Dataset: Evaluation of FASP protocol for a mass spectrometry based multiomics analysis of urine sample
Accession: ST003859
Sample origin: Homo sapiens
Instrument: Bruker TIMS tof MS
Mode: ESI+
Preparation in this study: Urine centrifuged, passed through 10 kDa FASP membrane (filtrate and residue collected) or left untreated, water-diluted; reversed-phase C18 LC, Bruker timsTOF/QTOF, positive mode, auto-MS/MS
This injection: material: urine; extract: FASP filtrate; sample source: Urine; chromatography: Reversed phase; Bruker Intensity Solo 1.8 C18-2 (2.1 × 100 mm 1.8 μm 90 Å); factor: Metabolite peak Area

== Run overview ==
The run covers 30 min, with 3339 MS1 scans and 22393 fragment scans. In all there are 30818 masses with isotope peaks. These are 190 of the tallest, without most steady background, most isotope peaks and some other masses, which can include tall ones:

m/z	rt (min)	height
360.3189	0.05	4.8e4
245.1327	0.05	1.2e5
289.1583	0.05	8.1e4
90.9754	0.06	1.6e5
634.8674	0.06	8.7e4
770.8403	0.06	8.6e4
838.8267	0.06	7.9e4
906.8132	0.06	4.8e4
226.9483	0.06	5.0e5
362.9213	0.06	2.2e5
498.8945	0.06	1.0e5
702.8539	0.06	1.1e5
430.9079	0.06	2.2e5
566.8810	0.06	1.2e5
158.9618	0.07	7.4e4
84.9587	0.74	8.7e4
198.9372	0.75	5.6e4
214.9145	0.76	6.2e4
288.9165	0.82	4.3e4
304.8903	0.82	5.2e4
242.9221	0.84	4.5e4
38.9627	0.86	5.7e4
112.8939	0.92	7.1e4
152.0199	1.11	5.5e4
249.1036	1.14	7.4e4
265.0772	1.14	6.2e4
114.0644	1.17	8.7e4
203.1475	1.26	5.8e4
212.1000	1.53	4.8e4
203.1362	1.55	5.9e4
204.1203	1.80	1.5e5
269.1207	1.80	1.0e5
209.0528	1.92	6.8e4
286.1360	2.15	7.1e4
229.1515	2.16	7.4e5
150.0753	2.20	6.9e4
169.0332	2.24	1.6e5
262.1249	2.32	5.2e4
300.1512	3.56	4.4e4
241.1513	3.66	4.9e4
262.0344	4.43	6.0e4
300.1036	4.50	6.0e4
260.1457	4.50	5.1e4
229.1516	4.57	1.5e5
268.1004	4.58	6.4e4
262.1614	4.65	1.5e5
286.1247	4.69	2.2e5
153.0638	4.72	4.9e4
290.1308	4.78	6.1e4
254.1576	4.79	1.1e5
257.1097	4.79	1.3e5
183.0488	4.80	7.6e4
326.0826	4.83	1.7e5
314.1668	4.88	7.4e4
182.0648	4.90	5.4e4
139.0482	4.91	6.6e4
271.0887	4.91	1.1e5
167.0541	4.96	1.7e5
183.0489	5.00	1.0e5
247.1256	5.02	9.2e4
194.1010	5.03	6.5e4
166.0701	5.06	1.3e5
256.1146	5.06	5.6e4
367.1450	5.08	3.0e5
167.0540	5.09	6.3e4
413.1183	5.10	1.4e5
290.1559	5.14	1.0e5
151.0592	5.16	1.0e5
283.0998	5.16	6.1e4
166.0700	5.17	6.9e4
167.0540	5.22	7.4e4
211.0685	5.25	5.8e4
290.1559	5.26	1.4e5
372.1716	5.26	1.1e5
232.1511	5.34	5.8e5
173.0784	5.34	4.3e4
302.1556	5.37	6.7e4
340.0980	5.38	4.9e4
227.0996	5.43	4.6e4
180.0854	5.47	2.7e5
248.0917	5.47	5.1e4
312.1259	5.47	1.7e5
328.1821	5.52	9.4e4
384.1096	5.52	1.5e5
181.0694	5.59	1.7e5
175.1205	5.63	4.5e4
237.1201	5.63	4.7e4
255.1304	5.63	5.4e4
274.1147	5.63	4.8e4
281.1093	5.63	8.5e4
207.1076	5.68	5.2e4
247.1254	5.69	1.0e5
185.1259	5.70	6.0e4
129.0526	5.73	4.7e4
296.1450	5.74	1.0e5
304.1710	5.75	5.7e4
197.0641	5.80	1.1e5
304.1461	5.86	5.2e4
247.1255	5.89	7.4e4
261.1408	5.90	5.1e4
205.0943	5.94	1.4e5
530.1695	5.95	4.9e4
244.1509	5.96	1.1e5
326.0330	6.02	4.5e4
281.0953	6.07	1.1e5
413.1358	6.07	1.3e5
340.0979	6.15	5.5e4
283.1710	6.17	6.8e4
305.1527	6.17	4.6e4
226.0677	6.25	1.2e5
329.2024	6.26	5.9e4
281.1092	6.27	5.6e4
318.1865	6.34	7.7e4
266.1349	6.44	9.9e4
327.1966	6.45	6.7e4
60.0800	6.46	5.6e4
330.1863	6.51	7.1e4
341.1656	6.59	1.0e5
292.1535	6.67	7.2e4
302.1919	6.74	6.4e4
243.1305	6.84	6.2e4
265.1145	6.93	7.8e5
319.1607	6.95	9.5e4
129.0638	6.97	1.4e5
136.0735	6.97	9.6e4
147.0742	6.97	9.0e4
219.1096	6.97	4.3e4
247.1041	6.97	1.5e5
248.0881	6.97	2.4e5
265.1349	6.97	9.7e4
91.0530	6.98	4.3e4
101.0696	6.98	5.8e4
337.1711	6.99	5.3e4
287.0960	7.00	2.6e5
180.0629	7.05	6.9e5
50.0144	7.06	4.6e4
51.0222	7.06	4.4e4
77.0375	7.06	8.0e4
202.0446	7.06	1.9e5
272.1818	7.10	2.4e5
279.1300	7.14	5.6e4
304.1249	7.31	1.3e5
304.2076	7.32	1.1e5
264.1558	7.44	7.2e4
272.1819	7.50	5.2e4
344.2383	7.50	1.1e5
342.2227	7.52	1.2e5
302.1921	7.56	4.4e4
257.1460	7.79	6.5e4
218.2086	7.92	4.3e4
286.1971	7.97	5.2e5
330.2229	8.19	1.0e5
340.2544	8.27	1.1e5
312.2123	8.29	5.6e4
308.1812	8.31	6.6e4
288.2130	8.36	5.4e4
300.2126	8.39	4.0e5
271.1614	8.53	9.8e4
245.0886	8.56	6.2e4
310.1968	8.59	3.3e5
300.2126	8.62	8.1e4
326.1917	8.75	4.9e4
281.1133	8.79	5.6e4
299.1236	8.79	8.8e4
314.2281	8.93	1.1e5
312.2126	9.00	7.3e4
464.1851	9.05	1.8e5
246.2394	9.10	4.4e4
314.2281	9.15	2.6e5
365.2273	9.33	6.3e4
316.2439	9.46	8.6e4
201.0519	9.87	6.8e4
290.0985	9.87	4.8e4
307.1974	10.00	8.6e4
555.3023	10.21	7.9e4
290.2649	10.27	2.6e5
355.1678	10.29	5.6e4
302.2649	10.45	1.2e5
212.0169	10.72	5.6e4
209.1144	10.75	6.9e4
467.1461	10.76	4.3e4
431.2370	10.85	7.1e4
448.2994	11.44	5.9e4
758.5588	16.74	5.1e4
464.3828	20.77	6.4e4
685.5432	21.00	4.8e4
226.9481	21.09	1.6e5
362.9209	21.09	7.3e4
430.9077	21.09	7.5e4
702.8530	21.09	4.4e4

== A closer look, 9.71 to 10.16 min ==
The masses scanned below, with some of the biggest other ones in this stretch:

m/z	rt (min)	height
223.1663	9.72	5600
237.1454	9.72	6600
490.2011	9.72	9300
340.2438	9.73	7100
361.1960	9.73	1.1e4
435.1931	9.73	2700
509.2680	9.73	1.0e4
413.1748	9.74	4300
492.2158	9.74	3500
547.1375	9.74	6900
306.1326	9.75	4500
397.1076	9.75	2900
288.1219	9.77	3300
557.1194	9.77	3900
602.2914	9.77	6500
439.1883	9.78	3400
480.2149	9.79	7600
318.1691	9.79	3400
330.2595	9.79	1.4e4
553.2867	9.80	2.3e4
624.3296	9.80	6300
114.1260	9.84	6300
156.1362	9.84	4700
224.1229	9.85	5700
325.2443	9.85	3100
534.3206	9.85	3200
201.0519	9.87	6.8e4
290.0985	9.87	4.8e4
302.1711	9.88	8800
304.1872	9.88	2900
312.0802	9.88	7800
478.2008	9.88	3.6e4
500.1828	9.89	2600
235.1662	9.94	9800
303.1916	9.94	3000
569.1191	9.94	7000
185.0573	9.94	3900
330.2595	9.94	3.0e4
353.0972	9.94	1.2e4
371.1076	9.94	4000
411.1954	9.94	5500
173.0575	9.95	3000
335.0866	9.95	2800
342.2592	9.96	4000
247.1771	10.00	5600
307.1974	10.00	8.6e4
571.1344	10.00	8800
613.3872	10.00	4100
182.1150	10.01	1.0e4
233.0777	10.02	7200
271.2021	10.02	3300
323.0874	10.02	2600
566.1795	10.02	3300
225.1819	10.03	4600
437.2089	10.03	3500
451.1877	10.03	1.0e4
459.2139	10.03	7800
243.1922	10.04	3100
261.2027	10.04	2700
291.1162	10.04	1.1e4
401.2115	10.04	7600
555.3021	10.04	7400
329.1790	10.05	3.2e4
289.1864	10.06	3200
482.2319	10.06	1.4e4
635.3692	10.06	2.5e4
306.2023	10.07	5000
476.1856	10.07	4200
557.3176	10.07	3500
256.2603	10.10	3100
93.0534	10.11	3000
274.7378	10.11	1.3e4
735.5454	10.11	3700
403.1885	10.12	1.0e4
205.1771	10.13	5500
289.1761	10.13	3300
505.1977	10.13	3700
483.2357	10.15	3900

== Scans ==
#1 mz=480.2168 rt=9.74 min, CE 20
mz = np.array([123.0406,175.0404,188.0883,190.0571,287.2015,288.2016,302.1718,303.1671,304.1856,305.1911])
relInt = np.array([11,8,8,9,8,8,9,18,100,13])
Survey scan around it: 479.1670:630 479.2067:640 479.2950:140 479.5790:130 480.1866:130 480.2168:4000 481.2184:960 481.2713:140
Tentative composition C24H34NO9+. A better scan would help confirm this.
Peaks: 287.2015: C19H27O2+; 302.1718: C18H24NO3+

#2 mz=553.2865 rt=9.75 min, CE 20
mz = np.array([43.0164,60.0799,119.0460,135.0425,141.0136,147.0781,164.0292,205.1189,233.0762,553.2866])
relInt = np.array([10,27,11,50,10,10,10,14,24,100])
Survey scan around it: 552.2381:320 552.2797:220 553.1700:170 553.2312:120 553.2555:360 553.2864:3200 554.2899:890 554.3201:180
By mass alone: 60.0799 C3H10N+, 43.0164 C2H3O+. No formula scored well. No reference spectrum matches.

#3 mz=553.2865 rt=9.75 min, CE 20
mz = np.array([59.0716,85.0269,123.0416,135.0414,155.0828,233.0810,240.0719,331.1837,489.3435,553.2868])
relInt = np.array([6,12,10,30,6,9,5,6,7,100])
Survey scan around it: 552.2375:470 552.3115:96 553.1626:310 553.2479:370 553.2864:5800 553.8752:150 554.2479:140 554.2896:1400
No formula scored well. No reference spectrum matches.

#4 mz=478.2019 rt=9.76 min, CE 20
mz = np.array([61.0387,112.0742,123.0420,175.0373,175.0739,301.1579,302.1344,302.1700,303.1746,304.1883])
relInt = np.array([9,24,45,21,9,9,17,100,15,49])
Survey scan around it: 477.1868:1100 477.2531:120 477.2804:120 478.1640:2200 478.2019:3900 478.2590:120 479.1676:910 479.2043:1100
Tentative composition C24H32NO9+.
Peaks: 112.0742: C6H10NO+; 123.0420: C7H7O2+; 175.0373: C10H7O3+; 175.0739: C11H11O2+; 301.1579: C22H21O+; 304.1883: C18H26NO3+

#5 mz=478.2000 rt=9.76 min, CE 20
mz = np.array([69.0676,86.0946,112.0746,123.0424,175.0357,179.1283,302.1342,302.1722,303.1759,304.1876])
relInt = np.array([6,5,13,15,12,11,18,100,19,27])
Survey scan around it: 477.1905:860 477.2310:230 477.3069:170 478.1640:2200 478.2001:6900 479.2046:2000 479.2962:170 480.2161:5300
Tentative composition C24H32NO9+.
Peaks: 86.0946: C5H12N+; 112.0746: C6H10NO+; 123.0424: C7H7O2+; 179.1283: C8H19O4+; 302.1722: C18H24NO3+; 304.1876: C18H26NO3+

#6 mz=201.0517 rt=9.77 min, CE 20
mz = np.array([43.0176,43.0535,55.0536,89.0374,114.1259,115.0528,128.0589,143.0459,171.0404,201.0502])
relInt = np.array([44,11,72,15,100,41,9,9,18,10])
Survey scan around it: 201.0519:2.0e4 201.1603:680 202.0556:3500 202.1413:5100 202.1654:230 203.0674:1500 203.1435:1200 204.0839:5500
Ion formula C12H9O3+; adduct and structure open. A better scan would help confirm this.

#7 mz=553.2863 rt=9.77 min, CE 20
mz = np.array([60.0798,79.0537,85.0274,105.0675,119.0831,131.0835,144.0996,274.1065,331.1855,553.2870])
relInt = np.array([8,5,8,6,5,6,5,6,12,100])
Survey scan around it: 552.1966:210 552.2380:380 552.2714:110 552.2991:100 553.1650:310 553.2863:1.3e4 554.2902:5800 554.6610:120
By mass alone: 60.0798 C3H10N+. No formula scored well. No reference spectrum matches.

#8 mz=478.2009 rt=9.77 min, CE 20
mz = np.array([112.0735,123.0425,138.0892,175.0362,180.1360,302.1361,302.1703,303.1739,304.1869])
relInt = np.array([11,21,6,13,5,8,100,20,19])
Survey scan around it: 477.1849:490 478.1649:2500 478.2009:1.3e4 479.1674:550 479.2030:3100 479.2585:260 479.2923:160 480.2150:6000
Tentative composition C24H32NO9+.
Peaks: 112.0735: C6H10NO+; 123.0425: C7H7O2+; 138.0892: C8H12NO+; 175.0362: C10H7O3+; 180.1360: C11H18NO+; 302.1361: C17H20NO4+; 304.1869: C18H26NO3+

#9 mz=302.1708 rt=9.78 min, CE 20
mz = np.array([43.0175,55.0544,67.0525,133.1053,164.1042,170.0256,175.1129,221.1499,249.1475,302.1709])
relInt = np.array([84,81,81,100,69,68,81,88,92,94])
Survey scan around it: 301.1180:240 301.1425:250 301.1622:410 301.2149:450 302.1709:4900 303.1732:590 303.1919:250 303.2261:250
Elutes with scan 8, which has this ion among its fragments, so it may be a piece broken off in the ion source. Going by this scan only: Tentative composition C18H24NO3+. A better scan would help confirm this.
Peaks: 43.0175: C2H3O+; 55.0544: C4H7+; 67.0525: C5H7+; 175.1129: C12H15O+; 221.1499: C14H21O2+ (C4H3NO lost); 249.1475: C15H21O3+ (C3H3N lost); 302.1709: C18H24NO3+ (precursor)

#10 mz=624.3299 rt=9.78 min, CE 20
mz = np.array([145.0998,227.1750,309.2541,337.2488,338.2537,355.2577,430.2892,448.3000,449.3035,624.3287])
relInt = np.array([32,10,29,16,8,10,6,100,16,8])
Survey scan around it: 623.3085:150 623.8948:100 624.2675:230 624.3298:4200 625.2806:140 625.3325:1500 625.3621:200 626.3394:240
Ion C32H50NO11+, likely [M+H]+ of C32H49NO11; structure open. Class: Steroids and steroid derivatives. A better scan would help confirm this.
Peaks: 145.0998: C11H13+; 309.2541: C23H33+; 337.2488: C24H33O+; 355.2577: C24H35O2+; 448.3000: C26H42NO5+; 624.3287: C32H50NO11+ (precursor)
Chance of each structure for C32H49NO11 [M+H]+: CC(CCC(=O)NCC(=O)O)C1CCC2C3CCC4CC(OC(=O)C(O)C(O)C(O)C(O)C=O)CCC4(C)C3CC(=O)C12C (in silico) (10%); CC(CCC(=O)NCC(=O)O)C1CCC2C3CCC4CC(OC5OC(C(=O)O)C(O)C(O)C5O)CCC4(C)C3CC(=O)C12C (in silico) (3%); other (87%)

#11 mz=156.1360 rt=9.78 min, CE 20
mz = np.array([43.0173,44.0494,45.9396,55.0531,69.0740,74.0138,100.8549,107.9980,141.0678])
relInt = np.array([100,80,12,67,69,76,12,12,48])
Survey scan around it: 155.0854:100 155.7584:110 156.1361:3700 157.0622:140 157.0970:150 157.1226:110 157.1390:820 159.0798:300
Ion C9H18NO+, likely [M+H]+ of C9H17NO; structure open. A better scan would help confirm this.
Peaks: 43.0173: C2H3O+; 44.0494: C2H6N+; 55.0531: C4H7+

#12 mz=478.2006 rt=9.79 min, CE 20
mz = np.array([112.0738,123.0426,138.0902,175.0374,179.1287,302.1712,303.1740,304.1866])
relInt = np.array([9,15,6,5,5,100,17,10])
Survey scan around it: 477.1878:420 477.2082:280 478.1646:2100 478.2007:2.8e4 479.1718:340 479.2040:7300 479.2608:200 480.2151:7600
Tentative composition C24H32NO9+.
Peaks: 112.0738: C6H10NO+; 123.0426: C7H7O2+; 138.0902: C8H12NO+; 175.0374: C10H7O3+; 179.1287: C8H19O4+

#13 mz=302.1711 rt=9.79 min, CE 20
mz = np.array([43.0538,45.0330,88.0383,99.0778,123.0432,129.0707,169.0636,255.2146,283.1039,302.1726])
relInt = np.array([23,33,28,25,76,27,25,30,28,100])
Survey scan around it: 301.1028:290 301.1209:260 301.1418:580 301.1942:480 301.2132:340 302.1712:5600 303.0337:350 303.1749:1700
Comes out with scan 8, which has this ion among its fragments, so it may be a piece broken off in the ion source. Going by this scan only: Tentative composition C18H24NO3+. A better scan would help confirm this.
Peaks: 43.0538: C3H7+; 45.0330: C2H5O+; 88.0383: C3H6NO2+; 123.0432: C7H7O2+; 129.0707: C10H9+; 169.0636: C12H9O+; 302.1726: C18H24NO3+ (precursor)

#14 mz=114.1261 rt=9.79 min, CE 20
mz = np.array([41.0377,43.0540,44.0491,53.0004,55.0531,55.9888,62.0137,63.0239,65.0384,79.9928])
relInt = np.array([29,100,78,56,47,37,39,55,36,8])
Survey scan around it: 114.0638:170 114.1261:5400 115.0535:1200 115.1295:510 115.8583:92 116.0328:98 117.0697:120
Ion C7H16N+, likely [M+H]+ of C7H15N; structure open.
Peaks: 41.0377: C3H5+ (C4H11N lost); 43.0540: C3H7+ (C4H9N lost); 44.0491: C2H6N+ (C5H10 lost); 55.0531: C4H7+ (C3H9N lost)

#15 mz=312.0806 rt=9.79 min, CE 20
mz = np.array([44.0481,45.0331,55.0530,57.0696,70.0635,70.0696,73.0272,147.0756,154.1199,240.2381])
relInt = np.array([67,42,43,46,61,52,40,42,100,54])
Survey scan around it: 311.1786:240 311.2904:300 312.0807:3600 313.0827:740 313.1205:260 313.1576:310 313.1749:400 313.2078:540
Ion formula C15H15NNaO5+; adduct and structure open. Another ion of the same compound would help confirm this.

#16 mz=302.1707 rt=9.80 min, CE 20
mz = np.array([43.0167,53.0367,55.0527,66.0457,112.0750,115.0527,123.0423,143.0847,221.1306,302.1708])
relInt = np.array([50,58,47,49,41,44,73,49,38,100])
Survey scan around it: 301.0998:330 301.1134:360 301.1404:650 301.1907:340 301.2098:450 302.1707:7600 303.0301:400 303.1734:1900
Elutes with scan 8, which has this ion among its fragments, so it may be a piece broken off in the ion source. Going by this scan only: Tentative composition C18H24NO3+. A better scan would help confirm this.
Peaks: 43.0167: C2H3O+; 53.0367: C4H5+; 55.0527: C4H7+; 112.0750: C6H10NO+; 115.0527: C9H7+; 123.0423: C7H7O2+; 143.0847: C11H11+; 221.1306: C17H17+; 302.1708: C18H24NO3+ (precursor)

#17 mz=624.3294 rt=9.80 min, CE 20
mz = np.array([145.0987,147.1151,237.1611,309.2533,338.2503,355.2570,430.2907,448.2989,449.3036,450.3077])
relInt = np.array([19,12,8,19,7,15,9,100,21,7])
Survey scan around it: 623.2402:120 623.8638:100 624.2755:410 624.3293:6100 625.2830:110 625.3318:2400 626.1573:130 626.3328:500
Ion C32H50NO11+, likely [M+H]+ of C32H49NO11; structure open. Class: Steroids and steroid derivatives. A better scan would help confirm this.
Peaks: 145.0987: C11H13+; 147.1151: C11H15+; 237.1611: C18H21+; 309.2533: C23H33+; 338.2503: C16H36NO6+; 430.2907: C26H40NO4+; 448.2989: C26H42NO5+
Chance of each structure for C32H49NO11 [M+H]+: CC(CCC(=O)NCC(=O)O)C1CCC2C3CCC4CC(OC(=O)C(O)C(O)C(O)C(O)C=O)CCC4(C)C3CC(=O)C12C (in silico) (10%); CC(CCC(=O)NCC(=O)O)C1CCC2C3CCC4CC(OC5OC(C(=O)O)C(O)C(O)C5O)CCC4(C)C3CC(=O)C12C (in silico) (3%); other (87%)

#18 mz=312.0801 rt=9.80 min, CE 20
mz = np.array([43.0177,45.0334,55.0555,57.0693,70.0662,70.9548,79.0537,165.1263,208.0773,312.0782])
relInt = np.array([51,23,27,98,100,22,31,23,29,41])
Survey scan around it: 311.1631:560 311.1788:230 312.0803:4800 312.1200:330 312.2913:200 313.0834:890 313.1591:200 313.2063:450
Ion C15H15NNaO5+, likely [M+Na]+ of C15H15NO5; structure open. Class: Carboxylic acids and derivatives. Another ion of the same compound would help confirm this.
Peaks: 43.0177: C2H3O+; 45.0334: C2H5O+; 55.0555: C4H7+; 57.0693: C4H9+; 70.0662: C4H8N+; 79.0537: C6H7+

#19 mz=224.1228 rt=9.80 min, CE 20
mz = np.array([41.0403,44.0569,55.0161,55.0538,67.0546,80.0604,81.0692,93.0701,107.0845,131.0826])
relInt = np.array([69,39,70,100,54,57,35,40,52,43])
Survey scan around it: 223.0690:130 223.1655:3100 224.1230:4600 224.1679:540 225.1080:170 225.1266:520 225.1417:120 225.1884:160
By mass alone: 93.0701 C7H9+, 67.0546 C5H7+, 55.0538 C4H7+, 55.0161 C3H3O+. No formula scored well. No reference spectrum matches.

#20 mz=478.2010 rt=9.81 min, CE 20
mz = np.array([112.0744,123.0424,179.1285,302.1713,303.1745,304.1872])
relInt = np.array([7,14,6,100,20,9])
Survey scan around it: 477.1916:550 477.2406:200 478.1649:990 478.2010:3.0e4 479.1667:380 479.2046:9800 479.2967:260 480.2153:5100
Tentative composition C24H32NO9+.
Peaks: 112.0744: C6H10NO+; 123.0424: C7H7O2+; 179.1285: C8H19O4+; 302.1713: C18H24NO3+; 304.1872: C18H26NO3+

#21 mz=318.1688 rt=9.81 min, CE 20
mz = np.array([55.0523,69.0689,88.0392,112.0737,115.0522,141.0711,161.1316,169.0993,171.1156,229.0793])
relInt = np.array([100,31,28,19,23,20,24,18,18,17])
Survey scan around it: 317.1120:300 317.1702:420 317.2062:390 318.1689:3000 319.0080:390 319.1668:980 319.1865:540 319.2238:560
Tentative composition C18H24NO4+. A better scan would help confirm this.
Peaks: 55.0523: C4H7+; 69.0689: C5H9+; 88.0392: C3H6NO2+; 112.0737: C6H10NO+; 115.0522: C9H7+; 161.1316: C12H17+; 169.0993: C13H13+; 171.1156: C13H15+

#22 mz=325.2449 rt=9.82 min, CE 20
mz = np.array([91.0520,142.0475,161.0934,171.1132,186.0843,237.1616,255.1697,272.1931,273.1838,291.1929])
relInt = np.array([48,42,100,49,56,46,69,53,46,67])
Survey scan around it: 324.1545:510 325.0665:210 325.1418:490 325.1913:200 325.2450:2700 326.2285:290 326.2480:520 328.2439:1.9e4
Candidate ion formulas, none certain: C18H33N2O3+ 0.19. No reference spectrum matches.

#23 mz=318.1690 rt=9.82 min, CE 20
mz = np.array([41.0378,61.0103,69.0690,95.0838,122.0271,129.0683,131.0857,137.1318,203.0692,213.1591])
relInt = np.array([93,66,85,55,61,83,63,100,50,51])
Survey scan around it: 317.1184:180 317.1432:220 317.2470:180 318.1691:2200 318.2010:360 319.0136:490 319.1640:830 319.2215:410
Tentative composition C18H24NO4+. A better scan would help confirm this.
Peaks: 41.0378: C3H5+; 69.0690: C5H9+; 95.0838: C7H11+; 129.0683: C10H9+; 131.0857: C10H11+; 137.1318: C10H17+; 203.0692: C12H11O3+

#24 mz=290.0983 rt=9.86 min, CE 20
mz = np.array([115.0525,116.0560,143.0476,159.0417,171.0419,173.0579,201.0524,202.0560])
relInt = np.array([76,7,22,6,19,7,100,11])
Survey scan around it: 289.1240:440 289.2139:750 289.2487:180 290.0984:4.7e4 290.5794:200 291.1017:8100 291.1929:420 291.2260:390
Appears at about the same time as scan 18, and the two masses fit one molecule, C15H15NO5, as [M+Na]+ there and [M+H]+ here. That would make the ion C15H16NO5+.
Peaks: 115.0525: C9H7+; 143.0476: C10H7O+; 159.0417: C10H7O2+; 171.0419: C11H7O2+; 173.0579: C11H9O2+; 201.0524: C12H9O3+ (C3H7NO2 lost)

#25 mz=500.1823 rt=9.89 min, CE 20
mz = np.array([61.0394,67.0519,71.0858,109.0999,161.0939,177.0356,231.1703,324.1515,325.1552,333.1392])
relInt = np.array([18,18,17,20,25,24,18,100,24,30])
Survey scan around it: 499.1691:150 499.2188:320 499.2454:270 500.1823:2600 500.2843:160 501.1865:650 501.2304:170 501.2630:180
Precursor loses C6H8O6 to 324.1515. By mass alone: 71.0858 C5H11+. No formula scored well. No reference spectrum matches.

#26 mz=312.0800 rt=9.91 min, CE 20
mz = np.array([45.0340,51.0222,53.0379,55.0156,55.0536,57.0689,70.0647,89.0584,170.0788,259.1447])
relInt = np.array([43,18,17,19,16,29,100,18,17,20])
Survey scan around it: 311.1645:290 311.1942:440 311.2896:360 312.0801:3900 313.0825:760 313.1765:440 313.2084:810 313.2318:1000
Ion C15H15NNaO5+, likely [M+Na]+ of C15H15NO5; structure open. Class: Carboxylic acids and derivatives. Another ion of the same compound would help confirm this.
Peaks: 45.0340: C2H5O+; 51.0222: C4H3+; 53.0379: C4H5+; 55.0156: CH4NaO+; 55.0536: C4H7+; 57.0689: C4H9+; 70.0647: C4H8N+; 89.0584: C4H9O2+

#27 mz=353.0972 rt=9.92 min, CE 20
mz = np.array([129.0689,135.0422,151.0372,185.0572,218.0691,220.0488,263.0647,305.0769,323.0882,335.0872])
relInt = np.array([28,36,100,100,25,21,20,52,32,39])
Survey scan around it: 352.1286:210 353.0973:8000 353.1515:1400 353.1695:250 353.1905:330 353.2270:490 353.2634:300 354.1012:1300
Tentative composition C20H17O6+. A better scan would help confirm this.
Peaks: 129.0689: C10H9+; 135.0422: C8H7O2+; 151.0372: C8H7O3+; 185.0572: C12H9O2+; 305.0769: C19H13O4+ (CH4O2 lost); 323.0882: C19H15O5+ (CH2O lost); 335.0872: C20H15O5+ (H2O lost)

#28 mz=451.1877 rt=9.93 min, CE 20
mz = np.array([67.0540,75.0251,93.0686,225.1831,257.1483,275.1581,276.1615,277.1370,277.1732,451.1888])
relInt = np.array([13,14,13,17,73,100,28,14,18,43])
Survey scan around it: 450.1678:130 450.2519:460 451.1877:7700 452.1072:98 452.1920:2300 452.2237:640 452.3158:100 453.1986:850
Tentative composition C21H32NaO9+. A better scan would help confirm this.
Peaks: 67.0540: C5H7+; 257.1483: C15H22NaO2+; 275.1581: C15H24NaO3+; 277.1370: C14H22NaO4+; 277.1732: C15H26NaO3+; 451.1888: C21H32NaO9+ (precursor)

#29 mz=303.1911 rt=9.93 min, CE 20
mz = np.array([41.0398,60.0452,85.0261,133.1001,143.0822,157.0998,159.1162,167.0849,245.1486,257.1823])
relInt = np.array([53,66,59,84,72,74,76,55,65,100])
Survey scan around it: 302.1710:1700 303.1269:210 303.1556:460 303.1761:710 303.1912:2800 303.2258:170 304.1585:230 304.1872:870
Tentative composition C19H27O3+.
Peaks: 41.0398: C3H5+; 85.0261: C4H5O2+; 133.1001: C10H13+; 157.0998: C12H13+; 159.1162: C12H15+
Chance of each structure for C19H26O3 [M+H]+: 19-hydroxyandrost-4-ene-3,17-dione, CC12CCC3C(CCC4=CC(=O)CCC43CO)C1CCC2=O (24%); other (76%)

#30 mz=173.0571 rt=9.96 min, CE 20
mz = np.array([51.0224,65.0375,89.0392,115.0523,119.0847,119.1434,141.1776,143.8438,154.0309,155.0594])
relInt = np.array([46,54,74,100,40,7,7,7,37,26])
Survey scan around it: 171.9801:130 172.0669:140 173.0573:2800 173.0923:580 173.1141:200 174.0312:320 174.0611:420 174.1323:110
Candidate ion formulas, none certain: C11H9O2+ 0.71. Under C11H9O2+: assigned product ions: 115.0523 C9H7+, 89.0392 C7H5+, 65.0375 C5H5+, 51.0224 C4H3+. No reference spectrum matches.

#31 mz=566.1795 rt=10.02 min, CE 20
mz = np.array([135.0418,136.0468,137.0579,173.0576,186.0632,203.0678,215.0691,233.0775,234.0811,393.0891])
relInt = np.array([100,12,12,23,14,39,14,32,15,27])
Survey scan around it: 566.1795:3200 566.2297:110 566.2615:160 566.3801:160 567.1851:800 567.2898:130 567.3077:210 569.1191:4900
Tentative composition C26H32NO13+. Another ion of the same compound would help confirm this.
Peaks: 135.0418: C8H7O2+; 137.0579: C8H9O2+; 173.0576: C11H9O2+; 203.0678: C12H11O3+; 215.0691: C13H11O3+; 233.0775: C13H13O4+

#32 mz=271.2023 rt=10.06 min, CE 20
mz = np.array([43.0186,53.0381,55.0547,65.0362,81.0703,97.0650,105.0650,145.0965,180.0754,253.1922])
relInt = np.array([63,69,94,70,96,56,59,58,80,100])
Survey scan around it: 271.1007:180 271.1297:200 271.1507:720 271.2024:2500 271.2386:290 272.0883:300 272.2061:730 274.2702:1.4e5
Precursor loses H2O to 253.1922. Candidate ion formulas, none certain: C19H27O+ 0.76; C14H27N2O3+ 0.16; C17H28NaO+ 0.09. Under C19H27O+: assigned ions: 253.1922 C19H25+, 97.0650 C6H9O+, 81.0703 C6H9+, 55.0547 C4H7+, 53.0381 C4H5+, 43.0186 C2H3O+. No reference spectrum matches.

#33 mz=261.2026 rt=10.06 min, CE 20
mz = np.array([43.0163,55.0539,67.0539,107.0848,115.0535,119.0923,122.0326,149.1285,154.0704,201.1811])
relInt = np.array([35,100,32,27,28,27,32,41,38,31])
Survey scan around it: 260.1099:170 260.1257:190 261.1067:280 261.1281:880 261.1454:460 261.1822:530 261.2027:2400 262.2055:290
Precursor loses C2H4O2 to 201.1811. By mass alone: 55.0539 C4H7+, 43.0163 C2H3O+. No formula scored well. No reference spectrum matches. The spectrum may be mixed.

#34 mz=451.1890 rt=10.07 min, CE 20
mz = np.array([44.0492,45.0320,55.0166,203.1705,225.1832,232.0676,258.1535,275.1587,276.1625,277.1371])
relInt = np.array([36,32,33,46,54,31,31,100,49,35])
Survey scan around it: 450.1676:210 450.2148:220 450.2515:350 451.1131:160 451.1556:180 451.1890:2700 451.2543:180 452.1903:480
Tentative composition C21H32NaO9+. A better scan would help confirm this.
Peaks: 45.0320: C2H5O+; 275.1587: C15H24NaO3+; 277.1371: C14H22NaO4+

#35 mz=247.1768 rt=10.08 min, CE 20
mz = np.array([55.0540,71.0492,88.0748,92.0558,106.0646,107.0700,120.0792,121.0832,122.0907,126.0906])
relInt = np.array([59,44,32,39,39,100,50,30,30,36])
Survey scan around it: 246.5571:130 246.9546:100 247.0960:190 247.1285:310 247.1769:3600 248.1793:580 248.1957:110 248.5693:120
By mass alone: 88.0748 C4H10NO+, 55.0540 C4H7+. No formula scored well. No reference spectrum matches.

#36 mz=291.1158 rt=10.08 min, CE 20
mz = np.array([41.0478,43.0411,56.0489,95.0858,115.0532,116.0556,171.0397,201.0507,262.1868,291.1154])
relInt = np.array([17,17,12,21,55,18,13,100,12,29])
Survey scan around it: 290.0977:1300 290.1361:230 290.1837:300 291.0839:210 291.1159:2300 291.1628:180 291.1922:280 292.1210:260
By mass alone: 95.0858 C7H11+, 56.0489 C3H6N+. No formula scored well. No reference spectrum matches.

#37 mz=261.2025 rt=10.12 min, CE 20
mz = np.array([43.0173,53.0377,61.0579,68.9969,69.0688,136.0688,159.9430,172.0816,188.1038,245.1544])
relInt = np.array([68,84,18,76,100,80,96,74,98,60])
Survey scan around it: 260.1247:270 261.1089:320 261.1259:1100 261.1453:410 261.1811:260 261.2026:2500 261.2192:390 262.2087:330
By mass alone: 69.0688 C5H9+, 43.0173 C2H3O+. No formula scored well. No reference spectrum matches. The spectrum may be mixed.

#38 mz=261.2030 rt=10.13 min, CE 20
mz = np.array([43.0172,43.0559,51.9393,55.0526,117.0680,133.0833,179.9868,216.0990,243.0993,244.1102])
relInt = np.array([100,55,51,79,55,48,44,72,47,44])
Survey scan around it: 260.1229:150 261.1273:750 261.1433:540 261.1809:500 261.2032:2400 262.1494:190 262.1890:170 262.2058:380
By mass alone: 55.0526 C4H7+, 43.0559 C3H7+, 43.0172 C2H3O+. No formula scored well. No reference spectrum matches. The spectrum may be mixed.

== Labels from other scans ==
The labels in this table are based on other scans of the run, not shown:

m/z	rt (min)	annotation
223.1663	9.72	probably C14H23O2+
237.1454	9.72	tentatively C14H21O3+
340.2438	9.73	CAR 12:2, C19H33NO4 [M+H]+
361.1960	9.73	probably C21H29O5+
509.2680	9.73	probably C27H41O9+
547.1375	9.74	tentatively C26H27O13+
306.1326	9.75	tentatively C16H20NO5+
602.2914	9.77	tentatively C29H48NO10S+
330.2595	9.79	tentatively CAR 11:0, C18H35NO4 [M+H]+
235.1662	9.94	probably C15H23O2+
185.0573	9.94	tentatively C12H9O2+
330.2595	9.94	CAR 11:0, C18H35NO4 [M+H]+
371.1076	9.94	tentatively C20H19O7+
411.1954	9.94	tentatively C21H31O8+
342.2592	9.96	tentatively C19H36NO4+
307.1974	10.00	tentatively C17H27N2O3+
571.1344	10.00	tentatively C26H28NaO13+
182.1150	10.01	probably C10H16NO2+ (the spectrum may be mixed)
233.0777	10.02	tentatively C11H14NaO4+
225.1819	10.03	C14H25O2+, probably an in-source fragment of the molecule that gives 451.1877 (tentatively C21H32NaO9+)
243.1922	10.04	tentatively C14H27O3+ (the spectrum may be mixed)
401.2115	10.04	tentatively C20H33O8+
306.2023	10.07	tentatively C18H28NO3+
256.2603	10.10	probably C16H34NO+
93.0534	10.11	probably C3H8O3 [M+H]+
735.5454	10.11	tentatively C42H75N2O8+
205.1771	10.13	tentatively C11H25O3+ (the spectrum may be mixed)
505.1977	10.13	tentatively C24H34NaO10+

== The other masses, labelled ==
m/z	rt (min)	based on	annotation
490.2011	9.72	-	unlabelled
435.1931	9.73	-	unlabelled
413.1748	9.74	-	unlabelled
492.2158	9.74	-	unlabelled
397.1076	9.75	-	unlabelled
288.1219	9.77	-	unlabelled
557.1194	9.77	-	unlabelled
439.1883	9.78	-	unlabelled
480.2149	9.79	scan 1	tentatively C24H34NO9+
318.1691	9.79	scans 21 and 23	tentatively C18H24NO4+
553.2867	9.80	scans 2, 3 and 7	unlabelled
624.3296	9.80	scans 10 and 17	probably C32H49NO11 [M+H]+
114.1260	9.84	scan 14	probably C7H15N [M+H]+
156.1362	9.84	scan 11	probably C9H17NO [M+H]+
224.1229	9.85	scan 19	unlabelled
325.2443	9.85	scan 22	unlabelled
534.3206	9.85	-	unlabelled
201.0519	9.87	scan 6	probably C12H9O3+
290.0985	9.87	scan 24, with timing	probably [M+H]+ of the molecule that gives 312.0802 (C15H15NO5)
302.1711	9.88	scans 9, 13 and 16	tentatively C18H24NO3+
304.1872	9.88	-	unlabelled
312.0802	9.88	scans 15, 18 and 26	probably C15H15NO5 [M+Na]+
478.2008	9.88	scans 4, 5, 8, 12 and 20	tentatively C24H32NO9+
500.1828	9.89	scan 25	unlabelled
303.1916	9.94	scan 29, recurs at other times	tentatively C19H27O3+ (perhaps background, or a peak's tail)
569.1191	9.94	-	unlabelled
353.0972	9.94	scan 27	tentatively C20H17O6+
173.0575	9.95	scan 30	unlabelled
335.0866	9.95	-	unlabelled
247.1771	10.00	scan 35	unlabelled
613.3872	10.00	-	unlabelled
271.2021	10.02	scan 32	unlabelled
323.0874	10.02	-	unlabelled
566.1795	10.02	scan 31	tentatively C26H32NO13+
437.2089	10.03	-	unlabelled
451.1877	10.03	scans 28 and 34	tentatively C21H32NaO9+
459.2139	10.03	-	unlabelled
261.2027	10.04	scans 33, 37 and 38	unlabelled
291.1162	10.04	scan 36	unlabelled
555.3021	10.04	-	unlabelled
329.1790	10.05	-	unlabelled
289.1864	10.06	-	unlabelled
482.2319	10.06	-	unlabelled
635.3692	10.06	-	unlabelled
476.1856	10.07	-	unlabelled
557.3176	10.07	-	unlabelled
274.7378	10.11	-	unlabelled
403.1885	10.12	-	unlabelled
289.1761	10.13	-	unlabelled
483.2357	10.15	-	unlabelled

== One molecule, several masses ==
- At 9.88 min, 2 masses probably come from one molecule, C15H15NO5: 312.0802 [M+Na]+ and 290.0985 [M+H]+.